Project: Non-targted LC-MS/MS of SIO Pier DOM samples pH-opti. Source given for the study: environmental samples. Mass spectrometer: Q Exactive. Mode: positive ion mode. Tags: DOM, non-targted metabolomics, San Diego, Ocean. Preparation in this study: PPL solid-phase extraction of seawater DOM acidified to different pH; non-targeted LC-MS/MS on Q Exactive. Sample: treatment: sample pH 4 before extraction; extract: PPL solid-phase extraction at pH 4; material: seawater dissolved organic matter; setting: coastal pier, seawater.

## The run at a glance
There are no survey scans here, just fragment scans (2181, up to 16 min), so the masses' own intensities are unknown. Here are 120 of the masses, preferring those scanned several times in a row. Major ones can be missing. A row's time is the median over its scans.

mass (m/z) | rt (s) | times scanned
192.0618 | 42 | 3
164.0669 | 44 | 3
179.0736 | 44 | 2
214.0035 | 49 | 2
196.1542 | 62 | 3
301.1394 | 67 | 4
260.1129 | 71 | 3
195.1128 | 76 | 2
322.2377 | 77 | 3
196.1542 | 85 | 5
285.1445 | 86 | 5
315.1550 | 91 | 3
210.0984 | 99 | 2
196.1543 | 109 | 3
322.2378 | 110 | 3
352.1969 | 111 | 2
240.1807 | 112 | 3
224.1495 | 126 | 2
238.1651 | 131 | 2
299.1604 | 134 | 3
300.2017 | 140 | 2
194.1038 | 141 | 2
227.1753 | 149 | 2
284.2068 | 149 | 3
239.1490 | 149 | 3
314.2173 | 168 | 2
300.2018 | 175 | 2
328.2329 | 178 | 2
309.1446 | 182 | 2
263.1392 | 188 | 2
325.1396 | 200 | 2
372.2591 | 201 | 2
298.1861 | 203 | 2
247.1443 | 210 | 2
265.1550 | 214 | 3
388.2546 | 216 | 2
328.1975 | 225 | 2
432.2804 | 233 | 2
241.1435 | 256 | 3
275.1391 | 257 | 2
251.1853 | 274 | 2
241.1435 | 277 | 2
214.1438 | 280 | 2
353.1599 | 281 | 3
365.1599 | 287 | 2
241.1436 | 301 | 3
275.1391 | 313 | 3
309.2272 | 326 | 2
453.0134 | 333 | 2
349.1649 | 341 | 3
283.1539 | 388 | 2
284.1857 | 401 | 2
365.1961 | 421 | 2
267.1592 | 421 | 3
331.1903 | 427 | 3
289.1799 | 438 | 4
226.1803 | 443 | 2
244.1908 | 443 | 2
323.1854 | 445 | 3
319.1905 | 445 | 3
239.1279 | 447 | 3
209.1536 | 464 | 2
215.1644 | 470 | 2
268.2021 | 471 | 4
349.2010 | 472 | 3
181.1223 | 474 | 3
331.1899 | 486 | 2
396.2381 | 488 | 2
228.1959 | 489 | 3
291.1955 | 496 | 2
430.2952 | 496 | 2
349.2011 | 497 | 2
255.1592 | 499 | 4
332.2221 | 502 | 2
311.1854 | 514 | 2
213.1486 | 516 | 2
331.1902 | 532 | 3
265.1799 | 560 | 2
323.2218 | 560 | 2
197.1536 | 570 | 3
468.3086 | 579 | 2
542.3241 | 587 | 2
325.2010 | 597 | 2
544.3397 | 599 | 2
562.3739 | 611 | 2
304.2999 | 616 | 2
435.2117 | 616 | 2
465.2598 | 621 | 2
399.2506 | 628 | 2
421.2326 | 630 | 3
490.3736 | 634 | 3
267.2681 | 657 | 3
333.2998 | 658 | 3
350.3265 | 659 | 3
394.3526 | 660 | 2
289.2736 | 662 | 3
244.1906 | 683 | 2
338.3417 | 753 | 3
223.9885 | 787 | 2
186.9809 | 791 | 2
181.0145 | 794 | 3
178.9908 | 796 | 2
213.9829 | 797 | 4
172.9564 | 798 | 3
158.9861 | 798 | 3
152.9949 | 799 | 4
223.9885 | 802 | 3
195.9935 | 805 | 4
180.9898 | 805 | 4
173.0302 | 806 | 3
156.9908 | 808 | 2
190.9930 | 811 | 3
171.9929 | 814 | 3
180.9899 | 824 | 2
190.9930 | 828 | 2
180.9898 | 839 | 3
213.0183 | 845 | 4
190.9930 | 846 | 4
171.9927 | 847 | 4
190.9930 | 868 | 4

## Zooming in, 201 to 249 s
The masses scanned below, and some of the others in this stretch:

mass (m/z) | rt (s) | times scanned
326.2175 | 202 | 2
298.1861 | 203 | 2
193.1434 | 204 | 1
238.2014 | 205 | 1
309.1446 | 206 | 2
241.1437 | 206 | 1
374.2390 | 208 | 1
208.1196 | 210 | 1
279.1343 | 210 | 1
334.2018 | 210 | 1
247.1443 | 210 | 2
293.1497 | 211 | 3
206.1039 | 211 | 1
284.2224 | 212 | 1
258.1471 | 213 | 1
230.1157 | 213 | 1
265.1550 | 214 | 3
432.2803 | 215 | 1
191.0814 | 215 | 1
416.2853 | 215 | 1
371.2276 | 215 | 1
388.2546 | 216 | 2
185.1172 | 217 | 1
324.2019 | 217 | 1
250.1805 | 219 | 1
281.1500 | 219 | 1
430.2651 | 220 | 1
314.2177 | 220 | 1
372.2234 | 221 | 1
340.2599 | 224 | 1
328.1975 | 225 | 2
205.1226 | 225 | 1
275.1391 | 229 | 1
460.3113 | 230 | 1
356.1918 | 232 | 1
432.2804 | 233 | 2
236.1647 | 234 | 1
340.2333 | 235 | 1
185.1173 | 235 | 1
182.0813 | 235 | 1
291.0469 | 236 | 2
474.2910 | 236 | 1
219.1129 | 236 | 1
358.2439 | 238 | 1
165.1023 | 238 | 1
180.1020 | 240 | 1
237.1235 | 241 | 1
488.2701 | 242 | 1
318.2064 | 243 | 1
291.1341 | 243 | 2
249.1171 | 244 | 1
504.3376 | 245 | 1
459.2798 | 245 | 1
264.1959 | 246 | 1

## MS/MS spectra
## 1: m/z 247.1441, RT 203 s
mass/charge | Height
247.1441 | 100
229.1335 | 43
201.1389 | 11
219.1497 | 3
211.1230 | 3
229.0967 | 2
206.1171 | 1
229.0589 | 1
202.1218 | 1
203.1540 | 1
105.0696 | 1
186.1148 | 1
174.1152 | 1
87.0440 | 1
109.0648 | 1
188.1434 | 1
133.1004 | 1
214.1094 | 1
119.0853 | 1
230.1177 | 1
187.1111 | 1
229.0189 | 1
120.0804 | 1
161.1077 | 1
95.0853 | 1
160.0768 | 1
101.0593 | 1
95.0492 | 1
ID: Peaks explained: 229.1335 C14H17N2O+, 201.1389 C13H17N2+. The ion is C14H19N2O2+.

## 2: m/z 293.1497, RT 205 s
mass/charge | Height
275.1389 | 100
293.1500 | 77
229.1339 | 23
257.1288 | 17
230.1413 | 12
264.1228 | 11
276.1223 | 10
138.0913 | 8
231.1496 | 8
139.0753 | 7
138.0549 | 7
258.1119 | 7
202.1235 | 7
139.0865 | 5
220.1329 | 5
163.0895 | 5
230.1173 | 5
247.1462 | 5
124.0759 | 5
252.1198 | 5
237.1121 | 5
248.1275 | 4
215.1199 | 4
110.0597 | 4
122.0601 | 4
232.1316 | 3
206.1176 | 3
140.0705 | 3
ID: Assigned ions: 275.1389 C15H19N2O3+, 229.1339 C14H17N2O+. The ion is C15H21N2O4+.
Possible structures for C15H20N2O4 [M+H]+ (probability):
Epiderstatin, CC1CC(C)C(O)=NC1=CC(=O)CC1CC(=O)N=C(O)C1 (0.09)
CC1CC(C)C(O)=C(C(=N)CC2CC(=O)NC(=O)C2)C1=O (0.03)
none of these (0.88)

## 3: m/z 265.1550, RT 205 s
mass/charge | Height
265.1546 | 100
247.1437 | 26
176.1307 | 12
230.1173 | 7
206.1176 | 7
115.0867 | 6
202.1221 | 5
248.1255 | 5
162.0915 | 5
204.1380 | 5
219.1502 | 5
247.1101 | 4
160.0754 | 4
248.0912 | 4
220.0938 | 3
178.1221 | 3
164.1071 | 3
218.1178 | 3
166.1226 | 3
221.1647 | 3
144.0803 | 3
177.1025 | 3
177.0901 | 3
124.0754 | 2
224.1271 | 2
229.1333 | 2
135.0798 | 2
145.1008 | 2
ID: The ion is C14H21N2O3+.

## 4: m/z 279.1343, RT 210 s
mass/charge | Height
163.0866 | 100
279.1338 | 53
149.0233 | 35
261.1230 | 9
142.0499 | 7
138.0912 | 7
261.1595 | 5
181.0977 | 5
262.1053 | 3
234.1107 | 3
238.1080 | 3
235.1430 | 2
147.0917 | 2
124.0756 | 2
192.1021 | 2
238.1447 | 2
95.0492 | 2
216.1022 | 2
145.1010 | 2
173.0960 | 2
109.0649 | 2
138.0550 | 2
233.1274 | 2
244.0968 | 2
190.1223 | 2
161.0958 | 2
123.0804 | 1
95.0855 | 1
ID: Peaks explained: 261.1230 C14H17N2O3+, 181.0977 C9H13N2O2+, 163.0866 C9H11N2O+, 149.0233 C8H5O3+, 142.0499 C6H8NO3+, 138.0912 C8H12NO+. Ion formula probably C14H19N2O4+.

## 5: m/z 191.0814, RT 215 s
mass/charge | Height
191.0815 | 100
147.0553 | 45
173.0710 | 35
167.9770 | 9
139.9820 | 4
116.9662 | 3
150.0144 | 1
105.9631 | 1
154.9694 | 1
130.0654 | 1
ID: Fragments: 173.0710 C10H9N2O+, 147.0553 C8H7N2O+. The ion is C10H11N2O2+.
Possible structures for C10H10N2O2 [M+H]+ (probability):
3-(2-Hydroxyethyl)quinazolin-4(3H)-one, O=c1c2ccccc2ncn1CCO (0.10)
none of these (0.90)

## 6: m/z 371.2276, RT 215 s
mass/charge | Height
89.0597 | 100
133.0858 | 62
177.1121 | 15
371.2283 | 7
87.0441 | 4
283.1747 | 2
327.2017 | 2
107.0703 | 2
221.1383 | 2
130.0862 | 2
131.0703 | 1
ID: The ion is C16H35O9+. Likely class: Organooxygen compounds.

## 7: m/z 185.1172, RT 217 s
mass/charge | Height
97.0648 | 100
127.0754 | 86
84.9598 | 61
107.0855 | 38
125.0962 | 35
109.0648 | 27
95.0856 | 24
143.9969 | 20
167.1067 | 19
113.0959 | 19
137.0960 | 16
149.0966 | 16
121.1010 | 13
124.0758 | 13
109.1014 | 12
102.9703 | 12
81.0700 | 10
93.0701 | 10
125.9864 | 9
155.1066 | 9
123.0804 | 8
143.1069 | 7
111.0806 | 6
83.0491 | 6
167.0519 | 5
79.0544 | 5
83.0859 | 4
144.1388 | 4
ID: Assigned ions: 127.0754 C7H11O2+, 97.0648 C6H9O+. The ion is C10H17O3+.

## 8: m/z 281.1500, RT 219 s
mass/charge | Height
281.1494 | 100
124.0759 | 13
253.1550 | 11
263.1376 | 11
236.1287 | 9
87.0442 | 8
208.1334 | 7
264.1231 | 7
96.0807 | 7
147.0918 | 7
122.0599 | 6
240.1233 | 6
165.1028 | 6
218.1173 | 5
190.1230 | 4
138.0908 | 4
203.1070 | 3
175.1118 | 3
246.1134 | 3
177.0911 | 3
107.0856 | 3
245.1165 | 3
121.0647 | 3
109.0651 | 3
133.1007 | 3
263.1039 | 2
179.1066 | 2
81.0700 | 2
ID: The ion is C14H21N2O4+.

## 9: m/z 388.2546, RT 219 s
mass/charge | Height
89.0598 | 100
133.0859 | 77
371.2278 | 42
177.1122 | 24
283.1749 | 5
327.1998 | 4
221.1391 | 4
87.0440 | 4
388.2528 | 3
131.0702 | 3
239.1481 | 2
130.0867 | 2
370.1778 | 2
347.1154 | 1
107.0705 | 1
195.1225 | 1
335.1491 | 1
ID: Fragments: 133.0859 C6H13O3+, 89.0598 C4H9O2+. Octaethylene glycol, OCCOCCOCCOCCOCCOCCOCCOCCO; C16H34O9, [M+NH4]+. No standard was run. Likely class: Organooxygen compounds.
Possible structures for C16H34O9 [M+NH4]+ (probability):
Octaethylene glycol, OCCOCCOCCOCCOCCOCCOCCOCCO (0.92)
none of these (0.08)

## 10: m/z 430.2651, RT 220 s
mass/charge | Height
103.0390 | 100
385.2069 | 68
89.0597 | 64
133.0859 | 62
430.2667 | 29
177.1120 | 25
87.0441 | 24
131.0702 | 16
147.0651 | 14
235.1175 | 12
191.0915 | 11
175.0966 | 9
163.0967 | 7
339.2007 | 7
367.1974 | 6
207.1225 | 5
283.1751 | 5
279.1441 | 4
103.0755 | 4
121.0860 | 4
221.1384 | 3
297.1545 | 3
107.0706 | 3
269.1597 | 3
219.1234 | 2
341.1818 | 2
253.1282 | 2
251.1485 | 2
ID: Assigned ions: 385.2069 C16H33O10+, 177.1120 C8H17O4+, 133.0859 C6H13O3+, 103.0390 C4H7O3+, 89.0597 C4H9O2+, 87.0441 C4H7O2+. C18H40NO10+; most likely C18H36O10 as [M+NH4]+. No structure assigned.
Possible structures for C18H36O10 [M+NH4]+ (probability):
CCOC(=O)COCCOCCOCCOCCOCCOCCOCCO (0.35)
COC(=O)CCOCCOCCOCCOCCOCCOCCOCCO (0.13)
none of these (0.52)

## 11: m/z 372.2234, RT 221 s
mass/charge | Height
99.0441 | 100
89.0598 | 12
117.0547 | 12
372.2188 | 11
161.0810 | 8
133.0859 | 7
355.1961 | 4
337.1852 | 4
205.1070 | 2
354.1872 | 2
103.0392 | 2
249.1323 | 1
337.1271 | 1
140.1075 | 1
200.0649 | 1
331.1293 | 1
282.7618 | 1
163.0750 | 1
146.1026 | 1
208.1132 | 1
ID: Peaks explained: 117.0547 C5H9O3+, 99.0441 C5H7O2+, 89.0598 C4H9O2+. C15H34NO9+; most likely C15H30O9 as [M+NH4]+. No structure assigned. Likely class: Carboxylic acids and derivatives.

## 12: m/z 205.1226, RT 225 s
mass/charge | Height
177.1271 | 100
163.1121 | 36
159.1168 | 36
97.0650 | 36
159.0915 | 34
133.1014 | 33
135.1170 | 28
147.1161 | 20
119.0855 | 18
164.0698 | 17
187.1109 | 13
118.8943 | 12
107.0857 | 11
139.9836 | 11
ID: The ion is C13H17O2+.

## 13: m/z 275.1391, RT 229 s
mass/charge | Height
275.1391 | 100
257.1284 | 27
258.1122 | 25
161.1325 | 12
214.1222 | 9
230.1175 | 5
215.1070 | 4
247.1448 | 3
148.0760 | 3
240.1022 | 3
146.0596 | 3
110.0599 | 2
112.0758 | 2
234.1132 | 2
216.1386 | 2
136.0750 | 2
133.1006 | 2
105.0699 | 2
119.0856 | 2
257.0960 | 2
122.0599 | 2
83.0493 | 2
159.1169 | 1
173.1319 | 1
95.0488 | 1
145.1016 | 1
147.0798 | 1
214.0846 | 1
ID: Fragment formulas: 258.1122 C15H16NO3+, 257.1284 C15H17N2O2+, 230.1175 C14H16NO2+, 215.1070 C14H15O2+, 214.1222 C14H16NO+, 161.1325 C12H17+. The ion is C15H19N2O3+.

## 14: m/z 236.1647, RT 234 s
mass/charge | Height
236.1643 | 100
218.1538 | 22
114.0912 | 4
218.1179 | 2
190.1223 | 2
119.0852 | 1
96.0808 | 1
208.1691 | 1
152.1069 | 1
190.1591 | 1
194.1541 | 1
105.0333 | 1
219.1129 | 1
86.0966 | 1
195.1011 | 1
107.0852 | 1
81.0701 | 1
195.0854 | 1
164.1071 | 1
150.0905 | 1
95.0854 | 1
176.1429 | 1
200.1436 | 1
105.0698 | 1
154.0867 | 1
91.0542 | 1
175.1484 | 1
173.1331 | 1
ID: Fragments: 218.1538 C14H20NO+, 114.0912 C6H12NO+. The ion is C14H22NO2+.

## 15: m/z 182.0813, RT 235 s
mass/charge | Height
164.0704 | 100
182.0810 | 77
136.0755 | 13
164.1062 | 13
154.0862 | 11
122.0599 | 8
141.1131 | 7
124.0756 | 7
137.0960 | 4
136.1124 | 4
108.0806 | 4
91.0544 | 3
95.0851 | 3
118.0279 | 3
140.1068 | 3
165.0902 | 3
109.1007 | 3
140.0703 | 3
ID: Assigned product ions: 164.0704 C9H10NO2+, 154.0862 C8H12NO2+, 136.0755 C8H10NO+, 122.0599 C7H8NO+. C9H12NO3+; most likely C9H11NO3 as [M+H]+. No structure assigned.

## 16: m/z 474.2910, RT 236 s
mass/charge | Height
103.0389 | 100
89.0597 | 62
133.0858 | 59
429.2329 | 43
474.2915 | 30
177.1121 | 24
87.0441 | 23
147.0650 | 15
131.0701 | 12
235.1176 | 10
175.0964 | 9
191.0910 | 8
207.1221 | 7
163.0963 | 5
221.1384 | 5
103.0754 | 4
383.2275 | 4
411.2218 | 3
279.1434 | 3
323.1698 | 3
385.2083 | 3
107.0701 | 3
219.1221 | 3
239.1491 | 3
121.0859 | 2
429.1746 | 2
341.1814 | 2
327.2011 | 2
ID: Fragment formulas: 429.2329 C18H37O11+, 133.0858 C6H13O3+, 103.0389 C4H7O3+, 89.0597 C4H9O2+. C20H44NO11+; most likely C20H40O11 as [M+NH4]+. No structure assigned.
Possible structures for C20H40O11 [M+NH4]+ (probability):
CCOC(=O)COCCOCCOCCOCCOCCOCCOCCOCCO (in silico) (0.19)
none of these (0.81)

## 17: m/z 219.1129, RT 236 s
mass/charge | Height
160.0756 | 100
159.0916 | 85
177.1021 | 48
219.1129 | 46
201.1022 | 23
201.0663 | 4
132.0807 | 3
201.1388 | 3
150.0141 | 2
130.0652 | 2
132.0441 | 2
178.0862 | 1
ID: C12H15N2O2+; most likely C12H14N2O2 as [M+H]+. No structure assigned. Likely class: Indoles and derivatives.
Possible structures for C12H14N2O2 [M+H]+ (probability):
N-Acetylserotonin, CC(=O)NCCc1c[nH]c2ccc(O)cc12 (0.11)
3a-acetoxyl-1,2,3,3a,8,8a-hexahydropyrrolo-[2,3-b]indol, CC(=O)OC12CCNC1Nc1ccccc12 (0.03)
none of these (0.86)

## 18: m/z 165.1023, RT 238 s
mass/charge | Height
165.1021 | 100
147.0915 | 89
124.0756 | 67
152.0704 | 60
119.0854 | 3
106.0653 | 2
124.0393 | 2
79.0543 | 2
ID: Assigned product ions: 147.0915 C9H11N2+, 124.0756 C7H10NO+. The ion is C9H13N2O+. Likely class: Pyridines and derivatives.

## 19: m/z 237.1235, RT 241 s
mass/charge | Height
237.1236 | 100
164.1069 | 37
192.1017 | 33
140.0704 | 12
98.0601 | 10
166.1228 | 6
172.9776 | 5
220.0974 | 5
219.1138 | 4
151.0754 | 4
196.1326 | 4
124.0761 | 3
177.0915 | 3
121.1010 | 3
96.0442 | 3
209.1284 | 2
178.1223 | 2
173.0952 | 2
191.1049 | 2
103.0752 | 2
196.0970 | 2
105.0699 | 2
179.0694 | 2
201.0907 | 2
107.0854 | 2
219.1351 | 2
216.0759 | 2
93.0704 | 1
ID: Assigned product ions: 192.1017 C11H14NO2+, 164.1069 C10H14NO+, 140.0704 C7H10NO2+, 98.0601 C5H8NO+. The ion is C12H17N2O3+.

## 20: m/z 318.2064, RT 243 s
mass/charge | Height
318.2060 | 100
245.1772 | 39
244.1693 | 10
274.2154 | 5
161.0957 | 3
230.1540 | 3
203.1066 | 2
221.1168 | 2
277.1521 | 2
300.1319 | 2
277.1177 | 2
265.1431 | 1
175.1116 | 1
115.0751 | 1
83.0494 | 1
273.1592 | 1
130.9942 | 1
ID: Assigned product ions: 274.2154 C18H28NO+, 244.1693 C16H22NO+, 230.1540 C15H20NO+, 161.0957 C11H13O+. The ion is C19H28NO3+.

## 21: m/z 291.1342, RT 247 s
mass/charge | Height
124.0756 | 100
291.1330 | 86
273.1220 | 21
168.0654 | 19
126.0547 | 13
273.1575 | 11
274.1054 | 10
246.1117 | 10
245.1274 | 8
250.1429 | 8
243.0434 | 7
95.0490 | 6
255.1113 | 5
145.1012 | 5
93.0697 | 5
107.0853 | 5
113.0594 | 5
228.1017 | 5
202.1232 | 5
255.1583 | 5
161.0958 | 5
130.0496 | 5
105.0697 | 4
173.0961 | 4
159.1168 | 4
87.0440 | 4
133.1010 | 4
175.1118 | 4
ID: Peaks explained: 246.1117 C14H16NO3+, 168.0654 C8H10NO3+, 126.0547 C6H8NO2+, 124.0756 C7H10NO+. The ion is C15H19N2O4+.

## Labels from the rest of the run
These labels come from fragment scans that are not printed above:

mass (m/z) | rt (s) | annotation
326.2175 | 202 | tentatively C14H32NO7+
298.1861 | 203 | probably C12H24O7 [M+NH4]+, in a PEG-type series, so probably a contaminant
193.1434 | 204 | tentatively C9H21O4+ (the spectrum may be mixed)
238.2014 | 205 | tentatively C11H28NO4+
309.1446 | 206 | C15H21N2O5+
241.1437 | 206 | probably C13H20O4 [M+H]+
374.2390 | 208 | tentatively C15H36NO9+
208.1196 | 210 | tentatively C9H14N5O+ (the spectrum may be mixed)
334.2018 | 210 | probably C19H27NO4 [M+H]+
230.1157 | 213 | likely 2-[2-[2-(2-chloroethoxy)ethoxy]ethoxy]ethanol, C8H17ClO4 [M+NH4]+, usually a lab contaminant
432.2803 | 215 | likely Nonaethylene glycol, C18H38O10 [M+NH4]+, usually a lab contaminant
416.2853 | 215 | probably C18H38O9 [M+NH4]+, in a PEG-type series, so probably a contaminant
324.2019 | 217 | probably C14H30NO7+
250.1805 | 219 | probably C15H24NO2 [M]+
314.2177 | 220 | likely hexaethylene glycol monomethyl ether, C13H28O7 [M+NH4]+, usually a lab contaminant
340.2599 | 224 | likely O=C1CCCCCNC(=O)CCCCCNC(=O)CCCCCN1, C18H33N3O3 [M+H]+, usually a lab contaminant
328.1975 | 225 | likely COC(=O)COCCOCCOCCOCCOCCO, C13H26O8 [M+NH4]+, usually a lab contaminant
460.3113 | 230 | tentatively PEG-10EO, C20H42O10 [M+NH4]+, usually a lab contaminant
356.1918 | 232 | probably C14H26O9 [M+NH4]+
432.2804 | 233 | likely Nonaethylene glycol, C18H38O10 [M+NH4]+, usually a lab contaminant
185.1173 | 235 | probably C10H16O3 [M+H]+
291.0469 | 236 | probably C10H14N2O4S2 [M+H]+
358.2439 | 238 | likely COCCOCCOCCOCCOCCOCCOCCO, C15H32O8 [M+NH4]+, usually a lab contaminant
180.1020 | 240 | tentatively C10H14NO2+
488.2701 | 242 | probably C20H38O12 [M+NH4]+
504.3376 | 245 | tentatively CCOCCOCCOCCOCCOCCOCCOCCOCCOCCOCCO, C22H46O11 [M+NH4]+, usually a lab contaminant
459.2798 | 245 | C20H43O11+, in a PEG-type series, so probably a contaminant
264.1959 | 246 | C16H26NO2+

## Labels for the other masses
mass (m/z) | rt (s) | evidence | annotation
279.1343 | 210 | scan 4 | tentatively C14H19N2O4+
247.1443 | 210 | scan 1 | C14H19N2O2+
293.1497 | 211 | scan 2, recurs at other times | C15H21N2O4+ (perhaps background, or a peak's tail)
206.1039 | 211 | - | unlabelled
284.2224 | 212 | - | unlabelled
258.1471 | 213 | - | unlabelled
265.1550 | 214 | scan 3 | C14H21N2O3+
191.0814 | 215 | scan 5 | C10H11N2O2+
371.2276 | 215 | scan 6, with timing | probably [M+H]+ of the molecule that gives 388.2546 (Octaethylene glycol), usually a lab contaminant
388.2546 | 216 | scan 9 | Octaethylene glycol, C16H34O9 [M+NH4]+, usually a lab contaminant
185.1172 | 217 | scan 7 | C10H17O3+
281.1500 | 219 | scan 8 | C14H21N2O4+
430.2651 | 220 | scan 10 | probably C18H36O10 [M+NH4]+, in a PEG-type series, so probably a contaminant
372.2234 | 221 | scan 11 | probably C15H30O9 [M+NH4]+, in a PEG-type series, so probably a contaminant
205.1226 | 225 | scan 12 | C13H17O2+
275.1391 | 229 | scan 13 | C15H19N2O3+
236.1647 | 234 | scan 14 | C14H22NO2+
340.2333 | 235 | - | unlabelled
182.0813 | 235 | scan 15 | probably C9H11NO3 [M+H]+
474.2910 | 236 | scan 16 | probably C20H40O11 [M+NH4]+, in a PEG-type series, so probably a contaminant
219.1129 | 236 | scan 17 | probably C12H14N2O2 [M+H]+
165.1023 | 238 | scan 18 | C9H13N2O+
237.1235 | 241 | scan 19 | C12H17N2O3+
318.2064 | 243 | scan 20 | C19H28NO3+
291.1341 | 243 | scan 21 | C15H19N2O4+
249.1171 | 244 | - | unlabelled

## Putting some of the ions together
- At 216 s, 2 masses probably come from one molecule, Octaethylene glycol (C16H34O9), usually a lab contaminant: 388.2546 [M+NH4]+ and 371.2276 [M+H]+.